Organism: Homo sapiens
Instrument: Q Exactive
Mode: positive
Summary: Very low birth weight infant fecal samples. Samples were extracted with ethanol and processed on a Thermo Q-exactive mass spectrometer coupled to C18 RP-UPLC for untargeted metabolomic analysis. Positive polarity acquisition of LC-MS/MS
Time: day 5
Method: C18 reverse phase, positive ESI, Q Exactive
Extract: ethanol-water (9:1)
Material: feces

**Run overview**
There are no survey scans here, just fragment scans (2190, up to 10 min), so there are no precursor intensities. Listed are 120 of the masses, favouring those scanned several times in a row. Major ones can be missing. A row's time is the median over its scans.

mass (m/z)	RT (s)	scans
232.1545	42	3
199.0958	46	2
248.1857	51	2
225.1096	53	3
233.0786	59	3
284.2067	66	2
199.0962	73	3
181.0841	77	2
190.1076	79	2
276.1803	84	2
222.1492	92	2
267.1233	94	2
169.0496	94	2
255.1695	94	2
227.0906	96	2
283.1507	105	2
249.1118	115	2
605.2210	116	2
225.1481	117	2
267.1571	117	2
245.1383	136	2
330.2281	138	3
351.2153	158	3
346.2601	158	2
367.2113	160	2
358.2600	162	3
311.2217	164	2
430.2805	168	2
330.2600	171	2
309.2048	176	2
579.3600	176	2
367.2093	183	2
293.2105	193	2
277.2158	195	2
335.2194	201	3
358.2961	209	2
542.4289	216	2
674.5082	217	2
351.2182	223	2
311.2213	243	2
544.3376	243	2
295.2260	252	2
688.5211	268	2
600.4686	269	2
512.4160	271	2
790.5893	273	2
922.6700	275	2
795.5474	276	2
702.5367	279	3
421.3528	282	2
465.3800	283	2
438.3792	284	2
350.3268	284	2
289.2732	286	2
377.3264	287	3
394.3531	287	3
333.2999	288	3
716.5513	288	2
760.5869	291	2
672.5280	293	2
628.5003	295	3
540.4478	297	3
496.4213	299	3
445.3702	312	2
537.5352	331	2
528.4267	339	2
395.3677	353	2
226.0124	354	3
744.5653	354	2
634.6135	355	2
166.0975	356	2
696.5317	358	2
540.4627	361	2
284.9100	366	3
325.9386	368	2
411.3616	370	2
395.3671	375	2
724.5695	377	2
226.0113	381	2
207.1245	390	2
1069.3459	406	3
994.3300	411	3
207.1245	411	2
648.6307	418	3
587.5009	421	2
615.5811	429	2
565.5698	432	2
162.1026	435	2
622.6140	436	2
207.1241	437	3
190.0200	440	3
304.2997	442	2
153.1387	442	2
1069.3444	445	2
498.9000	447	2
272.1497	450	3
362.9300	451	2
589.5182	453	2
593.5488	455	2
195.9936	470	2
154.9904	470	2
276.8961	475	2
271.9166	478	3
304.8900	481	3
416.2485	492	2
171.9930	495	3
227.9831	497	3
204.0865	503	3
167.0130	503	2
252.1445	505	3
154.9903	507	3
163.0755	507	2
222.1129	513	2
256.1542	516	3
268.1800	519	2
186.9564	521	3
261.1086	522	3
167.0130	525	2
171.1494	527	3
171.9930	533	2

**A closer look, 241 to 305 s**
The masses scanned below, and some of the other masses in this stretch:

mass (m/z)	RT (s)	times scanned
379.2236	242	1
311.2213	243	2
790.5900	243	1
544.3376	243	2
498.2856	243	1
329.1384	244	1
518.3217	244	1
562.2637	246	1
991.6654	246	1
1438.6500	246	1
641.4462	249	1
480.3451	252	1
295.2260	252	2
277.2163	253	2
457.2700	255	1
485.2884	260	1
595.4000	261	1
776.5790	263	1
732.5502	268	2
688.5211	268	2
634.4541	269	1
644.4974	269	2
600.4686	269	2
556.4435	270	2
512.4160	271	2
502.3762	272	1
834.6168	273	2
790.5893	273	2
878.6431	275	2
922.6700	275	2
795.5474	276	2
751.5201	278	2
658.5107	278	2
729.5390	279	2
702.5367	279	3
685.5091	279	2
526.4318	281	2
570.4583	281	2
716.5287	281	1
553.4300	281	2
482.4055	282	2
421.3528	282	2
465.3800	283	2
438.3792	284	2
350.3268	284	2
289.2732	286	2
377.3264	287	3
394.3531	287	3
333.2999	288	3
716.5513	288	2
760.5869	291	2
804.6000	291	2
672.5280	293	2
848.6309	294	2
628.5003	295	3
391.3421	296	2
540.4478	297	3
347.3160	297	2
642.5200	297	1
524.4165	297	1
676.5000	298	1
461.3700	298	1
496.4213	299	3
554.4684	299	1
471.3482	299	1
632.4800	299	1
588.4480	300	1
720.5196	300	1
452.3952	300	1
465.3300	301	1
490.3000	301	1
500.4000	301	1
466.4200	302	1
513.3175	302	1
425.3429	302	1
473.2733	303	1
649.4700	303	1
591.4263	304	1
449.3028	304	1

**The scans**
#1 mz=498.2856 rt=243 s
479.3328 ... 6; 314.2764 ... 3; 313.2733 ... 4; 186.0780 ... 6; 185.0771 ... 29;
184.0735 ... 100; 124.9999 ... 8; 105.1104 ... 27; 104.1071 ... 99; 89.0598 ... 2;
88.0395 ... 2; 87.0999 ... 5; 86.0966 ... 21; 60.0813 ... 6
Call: Low-mass fragments fit 104.1071 C5H14NO+, 86.0966 C5H12N+, 60.0813 C3H10N+. Often a marker: 104.1071 (choline); isomers are possible.

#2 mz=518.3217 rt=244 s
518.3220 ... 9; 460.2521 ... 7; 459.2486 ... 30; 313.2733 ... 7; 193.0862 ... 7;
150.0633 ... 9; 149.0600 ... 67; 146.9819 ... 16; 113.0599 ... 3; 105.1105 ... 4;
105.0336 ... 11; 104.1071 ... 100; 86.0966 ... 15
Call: C24H50NO7P, [M+Na]+: LPC 16:0 or an isomer (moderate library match). Branching and the place of the chain on the backbone are not determined.
Peak assignments: m/z 518.3220 precursor; m/z 459.2486 C21H41NaO7P+; m/z 313.2733 C19H37O3+; m/z 146.9819 C2H5NaO4P+; m/z 104.1071 C5H14NO+; m/z 86.0966 C5H12N+

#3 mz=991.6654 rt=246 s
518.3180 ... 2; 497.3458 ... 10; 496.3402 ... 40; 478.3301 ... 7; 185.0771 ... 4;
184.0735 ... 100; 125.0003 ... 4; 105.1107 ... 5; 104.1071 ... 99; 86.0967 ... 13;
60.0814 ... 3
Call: Comes out with scan 2, and together they fit one molecule, C24H50NO7P, as [M+Na]+ there and [2M+H]+ here. The ion is then C48H101N2O14P2+.
Peak assignments: m/z 184.0735 C5H15NO4P+; m/z 104.1071 C5H14NO+; m/z 86.0967 C5H12N+

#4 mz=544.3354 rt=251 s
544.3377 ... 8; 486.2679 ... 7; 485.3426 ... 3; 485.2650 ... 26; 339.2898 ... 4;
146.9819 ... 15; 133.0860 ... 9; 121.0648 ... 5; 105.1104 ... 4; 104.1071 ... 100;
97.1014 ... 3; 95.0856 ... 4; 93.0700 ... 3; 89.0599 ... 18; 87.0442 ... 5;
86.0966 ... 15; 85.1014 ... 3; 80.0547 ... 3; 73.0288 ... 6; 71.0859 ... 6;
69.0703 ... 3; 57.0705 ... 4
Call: Level 3: C26H52NO7P | [M+Na]+ | LPC 18:1 or isomer. The chain is known only by its carbons and double bonds.
Peak assignments: m/z 544.3377 precursor; m/z 485.2650 C23H43NaO7P+; m/z 339.2898 C21H39O3+; m/z 146.9819 C2H5NaO4P+; m/z 104.1071 C5H14NO+; m/z 97.1014 C7H13+; m/z 95.0856 C7H11+; m/z 86.0966 C5H12N+

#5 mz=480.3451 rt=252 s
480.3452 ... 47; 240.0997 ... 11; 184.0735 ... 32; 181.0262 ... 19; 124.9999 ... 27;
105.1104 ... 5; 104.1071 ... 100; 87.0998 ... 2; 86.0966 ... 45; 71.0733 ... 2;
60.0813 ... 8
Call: Ion formula C24H51NO6P+; adduct and structure open. (p = 1.00).
Peak assignments: m/z 480.3452 precursor; m/z 240.0997 C8H19NO5P+; m/z 184.0735 C5H15NO4P+; m/z 181.0262 C5H10O5P+; m/z 124.9999 C2H6O4P+; m/z 104.1071 C5H14NO+; m/z 86.0966 C5H12N+; m/z 60.0813 C3H10N+

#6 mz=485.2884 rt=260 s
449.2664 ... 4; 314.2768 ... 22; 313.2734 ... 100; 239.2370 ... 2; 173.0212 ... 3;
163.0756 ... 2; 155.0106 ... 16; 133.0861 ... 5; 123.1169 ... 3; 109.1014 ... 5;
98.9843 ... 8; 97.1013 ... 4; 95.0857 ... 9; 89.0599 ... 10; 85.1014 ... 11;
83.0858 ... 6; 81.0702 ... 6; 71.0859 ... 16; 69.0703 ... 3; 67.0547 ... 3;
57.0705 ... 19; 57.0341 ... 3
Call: [M+H]+ of C22H45O9P. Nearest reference: LPG 16:0; the fit is partial. Branching and the place of the chain on the backbone are not determined.
Peak assignments: m/z 449.2664 C22H42O7P+; m/z 313.2734 C19H37O3+; m/z 239.2370 C16H31O+; m/z 173.0212 C3H10O6P+; m/z 155.0106 C3H8O5P+; m/z 109.1014 C8H13+

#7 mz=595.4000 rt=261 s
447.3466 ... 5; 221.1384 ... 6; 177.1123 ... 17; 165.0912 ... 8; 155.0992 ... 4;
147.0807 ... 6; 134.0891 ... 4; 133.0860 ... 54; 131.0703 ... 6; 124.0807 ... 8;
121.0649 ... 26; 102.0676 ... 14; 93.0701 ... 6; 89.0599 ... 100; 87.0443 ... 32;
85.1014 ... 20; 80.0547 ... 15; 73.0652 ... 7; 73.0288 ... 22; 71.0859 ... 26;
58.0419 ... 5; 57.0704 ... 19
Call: Low-mass fragments fit 93.0701 C7H9+, 89.0599 C4H9O2+, 87.0443 C4H7O2+, 85.1014 C6H13+, 73.0652 C4H9O+, 73.0288 C3H5O2+, 71.0859 C5H11+, 57.0704 C4H9+. Often a marker: 89.0599 (polyethylene glycol unit); isomers are possible.

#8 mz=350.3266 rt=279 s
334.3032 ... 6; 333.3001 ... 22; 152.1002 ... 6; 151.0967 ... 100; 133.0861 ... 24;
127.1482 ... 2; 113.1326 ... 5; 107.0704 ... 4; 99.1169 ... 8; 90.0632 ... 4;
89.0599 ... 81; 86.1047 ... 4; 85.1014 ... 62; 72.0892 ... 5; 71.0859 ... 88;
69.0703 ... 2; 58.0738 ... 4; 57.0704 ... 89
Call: [M+NH4]+ of C19H40O4; a weak lead is 2-[2-(2-tridecoxyethoxy)ethoxy]ethanol, CCCCCCCCCCCCCOCCOCCOCCO or something close to it. (p = 0.59). Likely class: Organooxygen compounds.
Peak assignments: m/z 333.3001 C19H41O4+; m/z 151.0967 C6H15O4+; m/z 113.1326 C8H17+; m/z 107.0704 C4H11O3+; m/z 99.1169 C7H15+; m/z 85.1014 C6H13+; m/z 71.0859 C5H11+; m/z 57.0704 C4H9+

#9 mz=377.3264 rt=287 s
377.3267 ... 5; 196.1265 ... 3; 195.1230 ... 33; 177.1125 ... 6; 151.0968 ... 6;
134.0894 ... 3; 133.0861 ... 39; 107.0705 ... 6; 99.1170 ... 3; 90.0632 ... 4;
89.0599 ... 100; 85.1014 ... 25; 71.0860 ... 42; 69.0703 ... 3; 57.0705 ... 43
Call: [M+H]+ of C21H44O5; a weak lead is 2-[2-[2-(2-tridecoxyethoxy)ethoxy]ethoxy]ethanol, CCCCCCCCCCCCCOCCOCCOCCOCCO or something close to it. (p = 0.58). Likely class: Organooxygen compounds.
Peak assignments: m/z 377.3267 precursor; m/z 195.1230 C8H19O5+; m/z 151.0968 C6H15O4+; m/z 107.0705 C4H11O3+; m/z 85.1014 C6H13+; m/z 71.0860 C5H11+; m/z 57.0705 C4H9+

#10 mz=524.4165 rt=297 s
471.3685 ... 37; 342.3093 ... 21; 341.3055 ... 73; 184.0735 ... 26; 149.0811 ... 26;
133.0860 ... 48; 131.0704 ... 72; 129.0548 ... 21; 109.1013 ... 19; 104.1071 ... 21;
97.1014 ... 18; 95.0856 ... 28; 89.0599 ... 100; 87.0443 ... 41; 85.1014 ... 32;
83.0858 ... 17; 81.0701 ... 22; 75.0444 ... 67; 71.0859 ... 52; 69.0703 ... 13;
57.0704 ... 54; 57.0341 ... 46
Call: Ion formula C27H58NO8+; adduct and structure open. (p = 0.94). Likely class: Glycerolipids. A better scan would help confirm this.
Peak assignments: m/z 471.3685 C27H51O6+; m/z 149.0811 C6H13O4+; m/z 131.0704 C6H11O3+; m/z 129.0548 C6H9O3+; m/z 109.1013 C8H13+; m/z 97.1014 C7H13+; m/z 95.0856 C7H11+; m/z 87.0443 C4H7O2+; m/z 85.1014 C6H13+; m/z 83.0858 C6H11+; m/z 81.0701 C6H9+; m/z 75.0444 C3H7O2+; m/z 71.0859 C5H11+; m/z 69.0703 C5H9+; m/z 57.0704 C4H9+; m/z 57.0341 C3H5O+

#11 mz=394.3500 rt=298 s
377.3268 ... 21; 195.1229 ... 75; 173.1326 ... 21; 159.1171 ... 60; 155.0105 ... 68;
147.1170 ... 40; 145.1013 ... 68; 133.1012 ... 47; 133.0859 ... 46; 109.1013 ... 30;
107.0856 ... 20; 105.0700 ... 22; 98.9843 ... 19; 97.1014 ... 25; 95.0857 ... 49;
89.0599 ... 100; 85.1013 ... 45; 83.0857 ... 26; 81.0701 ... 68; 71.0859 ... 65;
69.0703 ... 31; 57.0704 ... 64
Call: Appears at about the same time as scan 9, and the two masses fit one molecule, C21H44O5, as [M+H]+ there and [M+NH4]+ here. Without that clue: Low-mass fragments fit 173.1326 C13H17+, 159.1171 C12H15+, 147.1170 C11H15+, 145.1013 C11H13+, 133.1012 C10H13+, 109.1013 C8H13+, 107.0856 C8H11+, 105.0700 C8H9+, 97.1014 C7H13+, 95.0857 C7H11+, 89.0599 C4H9O2+, 85.1013 C6H13+, 83.0857 C6H11+, 81.0701 C6H9+, 71.0859 C5H11+, 69.0703 C5H9+, 57.0704 C4H9+. Often a marker: 89.0599 (polyethylene glycol unit); isomers are possible.

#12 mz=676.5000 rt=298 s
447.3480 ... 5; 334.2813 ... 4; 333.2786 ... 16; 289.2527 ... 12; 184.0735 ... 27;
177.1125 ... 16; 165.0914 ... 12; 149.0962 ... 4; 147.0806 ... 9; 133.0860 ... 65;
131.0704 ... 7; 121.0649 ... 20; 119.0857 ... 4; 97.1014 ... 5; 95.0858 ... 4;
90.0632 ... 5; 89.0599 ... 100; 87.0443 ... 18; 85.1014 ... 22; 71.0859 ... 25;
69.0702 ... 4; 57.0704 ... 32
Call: [M+NH4]+ of C36H66O10; a weak lead is CCCCCCCCCCCCc1ccc(OCCOCCOCCOCCOCCOCCOCCOCCOCCO)cc1 or something close to it. (p = 0.53). Likely class: Phenol ethers.
Ranked candidates for C36H66O10 [M+NH4]+: 0.31 CCCCCCCCCCCCc1ccc(OCCOCCOCCOCCOCCOCCOCCOCCOCCO)cc1; 0.69 not listed
Peak assignments: m/z 333.2786 C22H37O2+; m/z 289.2527 C20H33O+; m/z 165.0914 C10H13O2+; m/z 149.0962 C10H13O+; m/z 147.0806 C10H11O+; m/z 131.0704 C6H11O3+; m/z 121.0649 C8H9O+; m/z 97.1014 C7H13+; m/z 95.0858 C7H11+; m/z 87.0443 C4H7O2+; m/z 85.1014 C6H13+; m/z 71.0859 C5H11+; m/z 57.0704 C4H9+

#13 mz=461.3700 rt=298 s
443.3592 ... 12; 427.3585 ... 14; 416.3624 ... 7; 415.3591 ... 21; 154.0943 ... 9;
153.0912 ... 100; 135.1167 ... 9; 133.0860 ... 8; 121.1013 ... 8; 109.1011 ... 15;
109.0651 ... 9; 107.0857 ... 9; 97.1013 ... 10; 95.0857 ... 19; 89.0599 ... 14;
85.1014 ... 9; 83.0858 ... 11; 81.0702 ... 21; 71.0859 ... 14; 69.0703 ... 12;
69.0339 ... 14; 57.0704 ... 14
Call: Losses from the precursor: H2O to 443.3592. Low-mass fragments fit 135.1167 C10H15+, 121.1013 C9H13+, 109.1011 C8H13+, 107.0857 C8H11+, 97.1013 C7H13+, 95.0857 C7H11+, 89.0599 C4H9O2+, 85.1014 C6H13+, 83.0858 C6H11+, 81.0702 C6H9+, 71.0859 C5H11+, 69.0703 C5H9+, 69.0339 C4H5O+, 57.0704 C4H9+. Candidate ion formulas, none certain: C23H49N4O5+ 0.30.

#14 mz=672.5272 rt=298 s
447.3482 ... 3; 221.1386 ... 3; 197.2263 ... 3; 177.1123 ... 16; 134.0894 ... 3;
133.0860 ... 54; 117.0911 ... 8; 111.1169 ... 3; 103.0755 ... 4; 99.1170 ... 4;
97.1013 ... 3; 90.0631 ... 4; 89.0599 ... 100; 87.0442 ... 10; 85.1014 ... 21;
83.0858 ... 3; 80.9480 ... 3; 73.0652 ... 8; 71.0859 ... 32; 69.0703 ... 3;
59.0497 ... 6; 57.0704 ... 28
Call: [M+NH4]+ of C34H70O11; a weak lead is CCCCCCCCCCCCCCOCCOCCOCCOCCOCCOCCOCCOCCOCCOCCO or something close to it. (p = 0.59). Likely class: Organooxygen compounds.
Peak assignments: m/z 177.1123 C8H17O4+; m/z 133.0860 C6H13O3+; m/z 117.0911 C6H13O2+; m/z 89.0599 C4H9O2+; m/z 87.0442 C4H7O2+; m/z 85.1014 C6H13+; m/z 73.0652 C4H9O+; m/z 71.0859 C5H11+; m/z 59.0497 C3H7O+; m/z 57.0704 C4H9+

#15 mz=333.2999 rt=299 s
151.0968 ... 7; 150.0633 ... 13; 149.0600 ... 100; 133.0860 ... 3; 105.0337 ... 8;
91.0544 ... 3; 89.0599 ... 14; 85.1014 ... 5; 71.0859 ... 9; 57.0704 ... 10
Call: This mass peaks at the same time as that of scan 8, and the two masses fit one molecule, C19H40O4, as [M+NH4]+ there and [M+H]+ here. The ion is then C19H41O4+.

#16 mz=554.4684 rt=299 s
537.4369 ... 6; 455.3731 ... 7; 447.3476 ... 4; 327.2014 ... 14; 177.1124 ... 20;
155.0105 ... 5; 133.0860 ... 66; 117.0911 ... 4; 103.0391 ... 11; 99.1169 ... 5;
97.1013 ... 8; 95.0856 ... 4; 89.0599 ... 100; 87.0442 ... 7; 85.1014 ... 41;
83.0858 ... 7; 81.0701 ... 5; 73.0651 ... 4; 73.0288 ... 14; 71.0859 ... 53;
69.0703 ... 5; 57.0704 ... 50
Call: Low-mass fragments fit 103.0391 C4H7O3+, 99.1169 C7H15+, 97.1013 C7H13+, 89.0599 C4H9O2+, 87.0442 C4H7O2+, 85.1014 C6H13+, 83.0858 C6H11+, 73.0288 C3H5O2+, 71.0859 C5H11+, 69.0703 C5H9+, 57.0704 C4H9+. Often a marker: 89.0599 (polyethylene glycol unit); isomers are possible.

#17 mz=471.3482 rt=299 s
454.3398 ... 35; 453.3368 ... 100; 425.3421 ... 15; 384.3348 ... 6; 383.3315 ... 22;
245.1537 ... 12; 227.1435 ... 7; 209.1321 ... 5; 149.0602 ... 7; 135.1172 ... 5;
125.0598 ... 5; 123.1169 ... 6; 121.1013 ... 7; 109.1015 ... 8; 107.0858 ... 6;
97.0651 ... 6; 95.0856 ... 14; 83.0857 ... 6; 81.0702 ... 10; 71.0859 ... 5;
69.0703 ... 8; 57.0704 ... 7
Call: Likely formula C30H46O4 ([M+H]+, ion C30H47O4+). (p = 0.81). Likely class: Prenol lipids. A better scan would help confirm this.
Peak assignments: m/z 453.3368 C30H45O3+; m/z 425.3421 C29H45O2+; m/z 383.3315 C27H43O+; m/z 245.1537 C16H21O2+; m/z 227.1435 C16H19O+; m/z 209.1321 C16H17+; m/z 149.0602 C9H9O2+; m/z 135.1172 C10H15+; m/z 125.0598 C7H9O2+; m/z 123.1169 C9H15+; m/z 121.1013 C9H13+; m/z 109.1015 C8H13+; m/z 107.0858 C8H11+; m/z 97.0651 C6H9O+; m/z 95.0856 C7H11+; m/z 83.0857 C6H11+; m/z 81.0702 C6H9+; m/z 71.0859 C5H11+; m/z 69.0703 C5H9+; m/z 57.0704 C4H9+

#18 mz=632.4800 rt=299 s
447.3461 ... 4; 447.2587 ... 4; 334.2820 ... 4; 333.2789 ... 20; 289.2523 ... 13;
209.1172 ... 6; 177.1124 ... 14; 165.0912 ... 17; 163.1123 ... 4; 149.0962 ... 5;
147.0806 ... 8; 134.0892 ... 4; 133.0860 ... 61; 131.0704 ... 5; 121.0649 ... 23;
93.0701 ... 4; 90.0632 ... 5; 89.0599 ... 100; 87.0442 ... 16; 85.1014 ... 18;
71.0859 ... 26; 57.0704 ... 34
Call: Low-mass fragments fit 89.0599 C4H9O2+, 87.0442 C4H7O2+, 85.1014 C6H13+, 71.0859 C5H11+, 57.0704 C4H9+. Often a marker: 89.0599 (polyethylene glycol unit); isomers are possible.

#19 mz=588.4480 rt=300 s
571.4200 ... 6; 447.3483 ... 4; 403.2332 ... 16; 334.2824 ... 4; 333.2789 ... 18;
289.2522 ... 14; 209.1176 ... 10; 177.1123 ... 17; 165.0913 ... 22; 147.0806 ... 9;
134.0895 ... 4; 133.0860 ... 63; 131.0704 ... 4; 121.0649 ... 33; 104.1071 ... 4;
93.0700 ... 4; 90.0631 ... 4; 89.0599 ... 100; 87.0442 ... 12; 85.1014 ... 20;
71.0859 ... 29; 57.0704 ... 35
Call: [M+NH4]+ of C32H58O8; a weak lead is CCCCCCCCCCCCc1ccc(OCCOCCOCCOCCOCCOCCOCCO)cc1 or something close to it. (p = 0.52).
Ranked candidates for C32H58O8 [M+NH4]+: 0.09 CCCCCCCCCCCCc1ccc(OCCOCCOCCOCCOCCOCCOCCO)cc1; 0.03 CCCCCCCCCCC(C)c1ccc(OCCOCCOCCOCCOCCOCCOCCO)cc1 (in silico); 0.88 not listed
Peak assignments: m/z 571.4200 C32H59O8+; m/z 403.2332 C20H35O8+; m/z 289.2522 C20H33O+; m/z 209.1176 C12H17O3+; m/z 165.0913 C10H13O2+; m/z 147.0806 C10H11O+; m/z 121.0649 C8H9O+; m/z 93.0700 C7H9+; m/z 87.0442 C4H7O2+; m/z 85.1014 C6H13+; m/z 71.0859 C5H11+; m/z 57.0704 C4H9+

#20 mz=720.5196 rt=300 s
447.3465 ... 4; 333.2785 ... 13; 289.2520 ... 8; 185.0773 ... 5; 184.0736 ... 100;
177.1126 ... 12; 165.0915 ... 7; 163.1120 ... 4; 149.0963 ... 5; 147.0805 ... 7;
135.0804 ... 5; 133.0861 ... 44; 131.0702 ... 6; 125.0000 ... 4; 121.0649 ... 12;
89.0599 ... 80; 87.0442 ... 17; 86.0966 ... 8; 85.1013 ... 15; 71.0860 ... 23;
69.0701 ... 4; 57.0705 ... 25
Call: Low-mass fragments fit 89.0599 C4H9O2+, 87.0442 C4H7O2+, 86.0966 C5H12N+, 85.1013 C6H13+, 71.0860 C5H11+, 57.0705 C4H9+. Often a marker: 89.0599 (polyethylene glycol unit); isomers are possible. Candidate ion formulas, none certain: C38H75NO9P+ 0.47.

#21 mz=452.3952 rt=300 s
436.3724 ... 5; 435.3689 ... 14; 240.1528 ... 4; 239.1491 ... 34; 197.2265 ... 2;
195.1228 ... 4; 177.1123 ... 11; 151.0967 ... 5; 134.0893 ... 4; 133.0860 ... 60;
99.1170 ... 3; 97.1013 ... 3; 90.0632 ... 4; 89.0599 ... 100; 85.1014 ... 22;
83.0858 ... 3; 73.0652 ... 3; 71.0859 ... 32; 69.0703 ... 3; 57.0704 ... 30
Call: [M+NH4]+ of C24H50O6; a weak lead is CCCCCCCCCCCCCCOCCOCCOCCOCCOCCO or something close to it. (p = 0.55). Likely class: Organooxygen compounds.
Peak assignments: m/z 435.3689 C24H51O6+; m/z 239.1491 C10H23O6+; m/z 151.0967 C6H15O4+; m/z 85.1014 C6H13+; m/z 71.0859 C5H11+; m/z 57.0704 C4H9+

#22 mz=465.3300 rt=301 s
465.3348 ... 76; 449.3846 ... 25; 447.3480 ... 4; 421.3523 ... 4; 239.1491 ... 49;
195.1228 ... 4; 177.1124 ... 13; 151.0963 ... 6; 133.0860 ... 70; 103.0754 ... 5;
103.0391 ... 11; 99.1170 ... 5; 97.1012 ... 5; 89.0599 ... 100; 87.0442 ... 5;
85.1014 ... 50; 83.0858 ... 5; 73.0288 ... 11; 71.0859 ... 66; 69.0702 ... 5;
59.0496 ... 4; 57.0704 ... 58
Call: Low-mass fragments fit 103.0391 C4H7O3+, 89.0599 C4H9O2+, 87.0442 C4H7O2+, 85.1014 C6H13+, 83.0858 C6H11+, 73.0288 C3H5O2+, 71.0859 C5H11+, 69.0702 C5H9+, 57.0704 C4H9+. Often a marker: 89.0599 (polyethylene glycol unit); isomers are possible.

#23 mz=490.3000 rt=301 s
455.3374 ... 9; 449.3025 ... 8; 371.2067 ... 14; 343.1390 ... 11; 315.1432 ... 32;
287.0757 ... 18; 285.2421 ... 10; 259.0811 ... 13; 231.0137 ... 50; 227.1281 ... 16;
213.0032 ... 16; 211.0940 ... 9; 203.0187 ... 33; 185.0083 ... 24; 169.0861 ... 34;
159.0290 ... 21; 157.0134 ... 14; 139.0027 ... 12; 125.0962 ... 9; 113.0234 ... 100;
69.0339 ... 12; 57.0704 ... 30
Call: Likely formula C24H40O9 ([M+NH4]+, ion C24H44NO9+). A better scan would help confirm this. (p = 0.87).
Peak assignments: m/z 371.2067 C19H31O7+; m/z 315.1432 C15H23O7+; m/z 285.2421 C17H33O3+; m/z 259.0811 C11H15O7+; m/z 231.0137 C8H7O8+; m/z 227.1281 C12H19O4+; m/z 213.0032 C8H5O7+; m/z 203.0187 C7H7O7+; m/z 185.0083 C7H5O6+; m/z 169.0861 C9H13O3+; m/z 159.0290 C6H7O5+; m/z 157.0134 C6H5O5+; m/z 125.0962 C8H13O+; m/z 113.0234 C5H5O3+; m/z 69.0339 C4H5O+; m/z 57.0704 C4H9+

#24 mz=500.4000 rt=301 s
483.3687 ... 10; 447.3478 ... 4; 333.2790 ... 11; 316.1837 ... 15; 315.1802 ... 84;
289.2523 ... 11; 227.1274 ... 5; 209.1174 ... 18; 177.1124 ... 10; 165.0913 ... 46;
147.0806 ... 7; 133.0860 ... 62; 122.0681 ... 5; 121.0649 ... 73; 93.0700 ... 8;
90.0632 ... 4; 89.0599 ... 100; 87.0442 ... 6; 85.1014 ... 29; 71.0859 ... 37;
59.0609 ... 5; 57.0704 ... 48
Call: Low-mass fragments fit 93.0700 C7H9+, 89.0599 C4H9O2+, 87.0442 C4H7O2+, 85.1014 C6H13+, 71.0859 C5H11+, 57.0704 C4H9+. Often a marker: 89.0599 (polyethylene glycol unit); isomers are possible.

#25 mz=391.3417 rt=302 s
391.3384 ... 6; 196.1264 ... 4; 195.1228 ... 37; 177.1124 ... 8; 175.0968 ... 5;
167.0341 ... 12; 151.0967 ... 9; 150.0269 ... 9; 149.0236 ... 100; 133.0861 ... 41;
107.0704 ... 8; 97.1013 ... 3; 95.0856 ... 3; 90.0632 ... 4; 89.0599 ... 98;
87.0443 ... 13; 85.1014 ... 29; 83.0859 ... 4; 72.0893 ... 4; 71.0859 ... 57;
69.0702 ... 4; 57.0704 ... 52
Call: Likely formula C22H46O5 ([M+H]+, ion C22H47O5+). (p = 0.98). Likely class: Organooxygen compounds.
Ranked candidates for C22H46O5 [M+H]+: 0.46 2-[2-[2-(2-tetradecoxyethoxy)ethoxy]ethoxy]ethanol, CCCCCCCCCCCCCCOCCOCCOCCOCCO; 0.54 not listed
Peak assignments: m/z 391.3384 precursor; m/z 195.1228 C8H19O5+; m/z 175.0968 C8H15O4+; m/z 151.0967 C6H15O4+; m/z 107.0704 C4H11O3+; m/z 87.0443 C4H7O2+; m/z 85.1014 C6H13+; m/z 83.0859 C6H11+; m/z 71.0859 C5H11+; m/z 69.0702 C5H9+; m/z 57.0704 C4H9+

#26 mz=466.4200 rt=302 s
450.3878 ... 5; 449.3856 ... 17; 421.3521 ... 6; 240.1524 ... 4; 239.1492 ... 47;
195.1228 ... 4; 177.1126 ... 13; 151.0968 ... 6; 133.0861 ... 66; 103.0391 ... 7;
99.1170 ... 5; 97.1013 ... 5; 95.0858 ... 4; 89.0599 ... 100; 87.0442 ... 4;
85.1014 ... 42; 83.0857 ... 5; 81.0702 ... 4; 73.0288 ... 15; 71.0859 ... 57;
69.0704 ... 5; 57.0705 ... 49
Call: Low-mass fragments fit 103.0391 C4H7O3+, 99.1170 C7H15+, 89.0599 C4H9O2+, 85.1014 C6H13+, 83.0857 C6H11+, 73.0288 C3H5O2+, 71.0859 C5H11+, 69.0704 C5H9+, 57.0705 C4H9+. Often a marker: 89.0599 (polyethylene glycol unit); isomers are possible.

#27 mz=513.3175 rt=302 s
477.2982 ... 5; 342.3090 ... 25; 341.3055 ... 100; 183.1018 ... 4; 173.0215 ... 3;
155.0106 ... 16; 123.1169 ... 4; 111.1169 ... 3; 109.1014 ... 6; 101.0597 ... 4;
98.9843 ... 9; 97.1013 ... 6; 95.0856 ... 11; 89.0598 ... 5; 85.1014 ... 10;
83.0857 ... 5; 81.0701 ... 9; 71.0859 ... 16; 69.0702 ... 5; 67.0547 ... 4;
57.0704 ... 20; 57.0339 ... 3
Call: A weak lead: LPG 18:0, C24H49O9P, [M+H]+. (p = 0.70).
Peak assignments: m/z 477.2982 C24H46O7P+; m/z 341.3055 C21H41O3+; m/z 183.1018 C10H15O3+; m/z 155.0106 C3H8O5P+; m/z 109.1014 C8H13+; m/z 101.0597 C5H9O2+; m/z 98.9843 H4O4P+; m/z 97.1013 C7H13+; m/z 95.0856 C7H11+; m/z 89.0598 C4H9O2+; m/z 85.1014 C6H13+; m/z 83.0857 C6H11+; m/z 81.0701 C6H9+; m/z 71.0859 C5H11+; m/z 69.0702 C5H9+; m/z 57.0704 C4H9+

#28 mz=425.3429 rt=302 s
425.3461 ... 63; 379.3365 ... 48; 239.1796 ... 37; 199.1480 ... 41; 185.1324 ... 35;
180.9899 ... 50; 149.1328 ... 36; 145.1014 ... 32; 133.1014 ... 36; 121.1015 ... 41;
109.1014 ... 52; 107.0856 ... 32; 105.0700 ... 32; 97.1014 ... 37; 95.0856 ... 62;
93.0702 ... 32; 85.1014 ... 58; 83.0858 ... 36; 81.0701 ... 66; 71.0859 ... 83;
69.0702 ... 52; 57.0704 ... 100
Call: Losses from the precursor: CH2O2 to 379.3365. Candidate ion formulas, none certain: C29H45O2+ 0.77. Assuming C29H45O2+: fragment formulas: 379.3365 C28H43+, 239.1796 C18H23+, 199.1480 C15H19+, 185.1324 C14H17+, 149.1328 C11H17+, 145.1014 C11H13+, 133.1014 C10H13+, 121.1015 C9H13+, 109.1014 C8H13+, 107.0856 C8H11+, 105.0700 C8H9+, 97.1014 C7H13+, 95.0856 C7H11+, 93.0702 C7H9+, 85.1014 C6H13+, 83.0858 C6H11+, 81.0701 C6H9+, 71.0859 C5H11+, 69.0702 C5H9+, 57.0704 C4H9+.

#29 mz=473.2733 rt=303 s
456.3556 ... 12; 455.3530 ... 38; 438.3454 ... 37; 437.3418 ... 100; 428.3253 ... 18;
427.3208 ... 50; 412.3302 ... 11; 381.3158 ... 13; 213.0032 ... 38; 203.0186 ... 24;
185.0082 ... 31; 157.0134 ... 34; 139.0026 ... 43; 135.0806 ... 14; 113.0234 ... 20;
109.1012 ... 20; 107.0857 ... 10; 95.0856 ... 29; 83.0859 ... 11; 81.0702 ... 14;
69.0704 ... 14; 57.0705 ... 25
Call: Appears at about the same time as scan 23, and together they fit one molecule, C24H40O9, as [M+NH4]+ there and [M+H]+ here. The ion is then C24H41O9+.
Ranked candidates for C24H40O9 [M+H]+: 0.11 tetrabutyl oxolane-2,3,4,5-tetracarboxylate, CCCCOC(=O)C1OC(C(=O)OCCCC)C(C(=O)OCCCC)C1C(=O)OCCCC; 0.09 tetrakis(2-methylpropyl) oxolane-2,3,4,5-tetracarboxylate, CC(C)COC(=O)C1OC(C(=O)OCC(C)C)C(C(=O)OCC(C)C)C1C(=O)OCC(C)C; 0.80 not listed
Peak assignments: m/z 213.0032 C8H5O7+; m/z 203.0186 C7H7O7+; m/z 185.0082 C7H5O6+; m/z 157.0134 C6H5O5+; m/z 135.0806 C9H11O+; m/z 113.0234 C5H5O3+; m/z 109.1012 C8H13+; m/z 107.0857 C8H11+; m/z 95.0856 C7H11+; m/z 83.0859 C6H11+; m/z 81.0702 C6H9+; m/z 69.0704 C5H9+; m/z 57.0705 C4H9+

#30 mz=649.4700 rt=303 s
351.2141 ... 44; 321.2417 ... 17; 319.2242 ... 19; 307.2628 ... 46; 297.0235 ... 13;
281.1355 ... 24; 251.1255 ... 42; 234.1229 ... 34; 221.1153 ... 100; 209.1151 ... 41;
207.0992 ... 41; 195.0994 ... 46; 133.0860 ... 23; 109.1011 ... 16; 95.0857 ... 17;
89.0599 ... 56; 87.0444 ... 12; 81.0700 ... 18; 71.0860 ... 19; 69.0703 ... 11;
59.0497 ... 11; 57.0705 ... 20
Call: Low-mass fragments fit 109.1011 C8H13+, 95.0857 C7H11+, 89.0599 C4H9O2+, 87.0444 C4H7O2+, 81.0700 C6H9+, 71.0860 C5H11+, 69.0703 C5H9+, 59.0497 C3H7O+, 57.0705 C4H9+. Often a marker: 89.0599 (polyethylene glycol unit); isomers are possible.

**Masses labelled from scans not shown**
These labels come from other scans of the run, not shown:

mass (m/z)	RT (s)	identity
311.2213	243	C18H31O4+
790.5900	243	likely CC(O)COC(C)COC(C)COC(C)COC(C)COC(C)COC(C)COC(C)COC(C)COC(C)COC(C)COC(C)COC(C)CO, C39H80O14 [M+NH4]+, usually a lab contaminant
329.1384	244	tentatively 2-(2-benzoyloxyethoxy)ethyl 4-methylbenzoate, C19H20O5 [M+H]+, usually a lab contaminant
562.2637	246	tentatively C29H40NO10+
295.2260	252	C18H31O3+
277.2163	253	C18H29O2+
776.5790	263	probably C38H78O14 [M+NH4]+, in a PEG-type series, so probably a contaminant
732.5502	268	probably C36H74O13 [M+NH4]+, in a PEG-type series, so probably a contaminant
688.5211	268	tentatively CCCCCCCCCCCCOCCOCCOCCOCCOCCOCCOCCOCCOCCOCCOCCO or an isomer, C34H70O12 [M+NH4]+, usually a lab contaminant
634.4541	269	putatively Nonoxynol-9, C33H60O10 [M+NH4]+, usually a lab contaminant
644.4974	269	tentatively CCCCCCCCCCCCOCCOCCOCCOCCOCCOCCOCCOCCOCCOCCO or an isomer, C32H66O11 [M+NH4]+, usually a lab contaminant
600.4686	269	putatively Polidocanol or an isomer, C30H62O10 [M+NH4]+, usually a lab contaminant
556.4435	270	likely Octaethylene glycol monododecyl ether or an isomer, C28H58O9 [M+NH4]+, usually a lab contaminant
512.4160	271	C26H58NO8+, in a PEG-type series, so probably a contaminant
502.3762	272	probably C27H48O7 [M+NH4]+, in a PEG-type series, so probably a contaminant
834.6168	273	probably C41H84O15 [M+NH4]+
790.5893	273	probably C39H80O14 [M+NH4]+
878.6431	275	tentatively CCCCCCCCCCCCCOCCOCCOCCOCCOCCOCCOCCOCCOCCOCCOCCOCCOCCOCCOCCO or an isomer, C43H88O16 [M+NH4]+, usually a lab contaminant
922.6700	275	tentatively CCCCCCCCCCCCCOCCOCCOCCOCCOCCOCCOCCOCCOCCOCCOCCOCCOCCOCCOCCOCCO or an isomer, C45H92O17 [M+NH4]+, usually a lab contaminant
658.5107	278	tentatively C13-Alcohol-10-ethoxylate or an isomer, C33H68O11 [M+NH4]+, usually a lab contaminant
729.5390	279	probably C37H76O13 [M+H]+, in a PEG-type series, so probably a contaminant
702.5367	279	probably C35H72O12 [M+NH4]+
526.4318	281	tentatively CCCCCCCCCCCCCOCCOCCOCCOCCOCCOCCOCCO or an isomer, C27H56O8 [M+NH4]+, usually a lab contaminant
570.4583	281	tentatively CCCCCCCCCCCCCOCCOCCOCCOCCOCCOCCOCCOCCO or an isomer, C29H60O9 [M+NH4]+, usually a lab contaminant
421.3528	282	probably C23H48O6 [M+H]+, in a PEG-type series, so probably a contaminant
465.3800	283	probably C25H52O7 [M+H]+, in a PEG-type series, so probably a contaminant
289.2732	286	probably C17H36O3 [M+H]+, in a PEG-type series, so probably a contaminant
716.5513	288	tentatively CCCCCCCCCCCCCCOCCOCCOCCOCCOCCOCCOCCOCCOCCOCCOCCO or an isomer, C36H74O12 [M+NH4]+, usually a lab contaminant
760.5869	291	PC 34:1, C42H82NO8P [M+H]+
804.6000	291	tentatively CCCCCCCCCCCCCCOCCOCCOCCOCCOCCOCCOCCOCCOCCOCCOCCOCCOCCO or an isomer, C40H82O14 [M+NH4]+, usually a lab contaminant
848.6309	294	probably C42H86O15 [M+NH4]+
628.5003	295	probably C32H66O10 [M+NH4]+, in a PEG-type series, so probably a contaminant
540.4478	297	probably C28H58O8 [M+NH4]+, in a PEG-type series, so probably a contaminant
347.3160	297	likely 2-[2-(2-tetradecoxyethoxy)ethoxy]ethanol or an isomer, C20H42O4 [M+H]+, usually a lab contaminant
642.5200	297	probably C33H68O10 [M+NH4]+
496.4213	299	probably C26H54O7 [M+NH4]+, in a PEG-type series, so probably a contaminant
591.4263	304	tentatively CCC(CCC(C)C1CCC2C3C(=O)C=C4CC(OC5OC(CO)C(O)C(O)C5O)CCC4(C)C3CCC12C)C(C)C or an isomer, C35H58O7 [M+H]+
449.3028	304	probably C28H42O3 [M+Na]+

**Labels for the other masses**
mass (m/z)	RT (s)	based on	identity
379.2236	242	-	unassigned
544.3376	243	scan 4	tentatively LPC 18:1 or an isomer, C26H52NO7P [M+Na]+
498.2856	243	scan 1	unassigned
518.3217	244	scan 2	tentatively LPC 16:0 or an isomer, C24H50NO7P [M+Na]+
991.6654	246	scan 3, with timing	probably [2M+H]+ of the molecule that gives 518.3217 (tentatively LPC 16:0 or an isomer)
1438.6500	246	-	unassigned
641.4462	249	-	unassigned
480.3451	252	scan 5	C24H51NO6P+
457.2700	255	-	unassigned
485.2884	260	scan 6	tentatively LPG 16:0 or an isomer, C22H45O9P [M+H]+
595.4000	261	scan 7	unassigned
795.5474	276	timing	probably [M+Na]+ of the molecule that gives 790.5893 (C39H80O14)
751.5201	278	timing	probably [M+Na]+ of the molecule that gives 729.5390 (C37H76O13), in a PEG-type series, so probably a contaminant
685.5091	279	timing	probably [M+H]+ of the molecule that gives 702.5367 (C35H72O12)
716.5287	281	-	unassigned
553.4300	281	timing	probably [M+H]+ of the molecule that gives 570.4583 (tentatively CCCCCCCCCCCCCOCCOCCOCCOCCOCCOCCOCCOCCO or an isomer), usually a lab contaminant
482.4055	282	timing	probably [M+NH4]+ of the molecule that gives 465.3800 (C25H52O7), in a PEG-type series, so probably a contaminant
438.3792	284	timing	probably [M+NH4]+ of the molecule that gives 421.3528 (C23H48O6), in a PEG-type series, so probably a contaminant
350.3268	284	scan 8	tentatively 2-[2-(2-tridecoxyethoxy)ethoxy]ethanol or an isomer, C19H40O4 [M+NH4]+, usually a lab contaminant
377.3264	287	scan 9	tentatively 2-[2-[2-(2-tridecoxyethoxy)ethoxy]ethoxy]ethanol or an isomer, C21H44O5 [M+H]+, usually a lab contaminant
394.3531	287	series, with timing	probably [M+NH4]+ of the molecule that gives 377.3264 (C21H44O5), usually a lab contaminant
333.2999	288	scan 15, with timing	probably [M+H]+ of the molecule that gives 350.3268 (tentatively 2-[2-(2-tridecoxyethoxy)ethoxy]ethanol or an isomer), usually a lab contaminant
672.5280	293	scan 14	tentatively CCCCCCCCCCCCCCOCCOCCOCCOCCOCCOCCOCCOCCOCCOCCO or an isomer, C34H70O11 [M+NH4]+, usually a lab contaminant
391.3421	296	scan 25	probably C22H46O5 [M+H]+
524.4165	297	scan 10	probably C27H58NO8+
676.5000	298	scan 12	tentatively CCCCCCCCCCCCc1ccc(OCCOCCOCCOCCOCCOCCOCCOCCOCCO)cc1 or an isomer, C36H66O10 [M+NH4]+, usually a lab contaminant
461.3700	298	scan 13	unassigned
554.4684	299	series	probably an ethoxylated polymer, in a series with steps of C2H4O
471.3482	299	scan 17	probably C30H46O4 [M+H]+
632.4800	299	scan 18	unassigned
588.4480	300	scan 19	tentatively CCCCCCCCCCCCc1ccc(OCCOCCOCCOCCOCCOCCOCCO)cc1 or an isomer, C32H58O8 [M+NH4]+, usually a lab contaminant
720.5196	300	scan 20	unassigned
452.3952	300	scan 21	tentatively CCCCCCCCCCCCCCOCCOCCOCCOCCOCCO or an isomer, C24H50O6 [M+NH4]+, usually a lab contaminant
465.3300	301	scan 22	unassigned
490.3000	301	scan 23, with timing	probably [M+NH4]+ of the molecule that gives 473.2733 (C24H40O9)
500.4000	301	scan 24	unassigned
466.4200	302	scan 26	unassigned
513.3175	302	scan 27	tentatively LPG 18:0, C24H49O9P [M+H]+
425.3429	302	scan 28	unassigned
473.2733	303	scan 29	probably C24H40O9 [M+H]+
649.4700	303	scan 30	unassigned

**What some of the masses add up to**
- At 244 s, 2 masses probably come from one molecule, tentatively LPC 16:0 or an isomer (C24H50NO7P): 518.3217 [M+Na]+ and 991.6654 [2M+H]+.
- At 273 s, 2 masses probably come from one molecule, C39H80O14: 790.5893 [M+NH4]+ and 795.5474 [M+Na]+.
- At 279 s, 2 masses probably come from one molecule, C37H76O13, in a PEG-type series, so probably a contaminant: 729.5390 [M+H]+ and 751.5201 [M+Na]+.
- At 279 s, 2 masses probably come from one molecule, C35H72O12: 702.5367 [M+NH4]+ and 685.5091 [M+H]+.
- At 281 s, 2 masses probably come from one molecule, tentatively CCCCCCCCCCCCCOCCOCCOCCOCCOCCOCCOCCOCCO or an isomer (C29H60O9), usually a lab contaminant: 570.4583 [M+NH4]+ and 553.4300 [M+H]+.
- At 282 s, 2 masses probably come from one molecule, C23H48O6, in a PEG-type series, so probably a contaminant: 421.3528 [M+H]+ and 438.3792 [M+NH4]+.
- At 283 s, 2 masses probably come from one molecule, C25H52O7, in a PEG-type series, so probably a contaminant: 465.3800 [M+H]+ and 482.4055 [M+NH4]+.
- At 284 s, 2 masses probably come from one molecule, tentatively 2-[2-(2-tridecoxyethoxy)ethoxy]ethanol or an isomer (C19H40O4), usually a lab contaminant: 350.3268 [M+NH4]+ and 333.2999 [M+H]+.
- At 287 s, 2 masses probably come from one molecule, tentatively 2-[2-[2-(2-tridecoxyethoxy)ethoxy]ethoxy]ethanol or an isomer (C21H44O5), usually a lab contaminant: 377.3264 [M+H]+ and 394.3531 [M+NH4]+.
- At 303 s, 2 masses probably come from one molecule, C24H40O9: 473.2733 [M+H]+ and 490.3000 [M+NH4]+.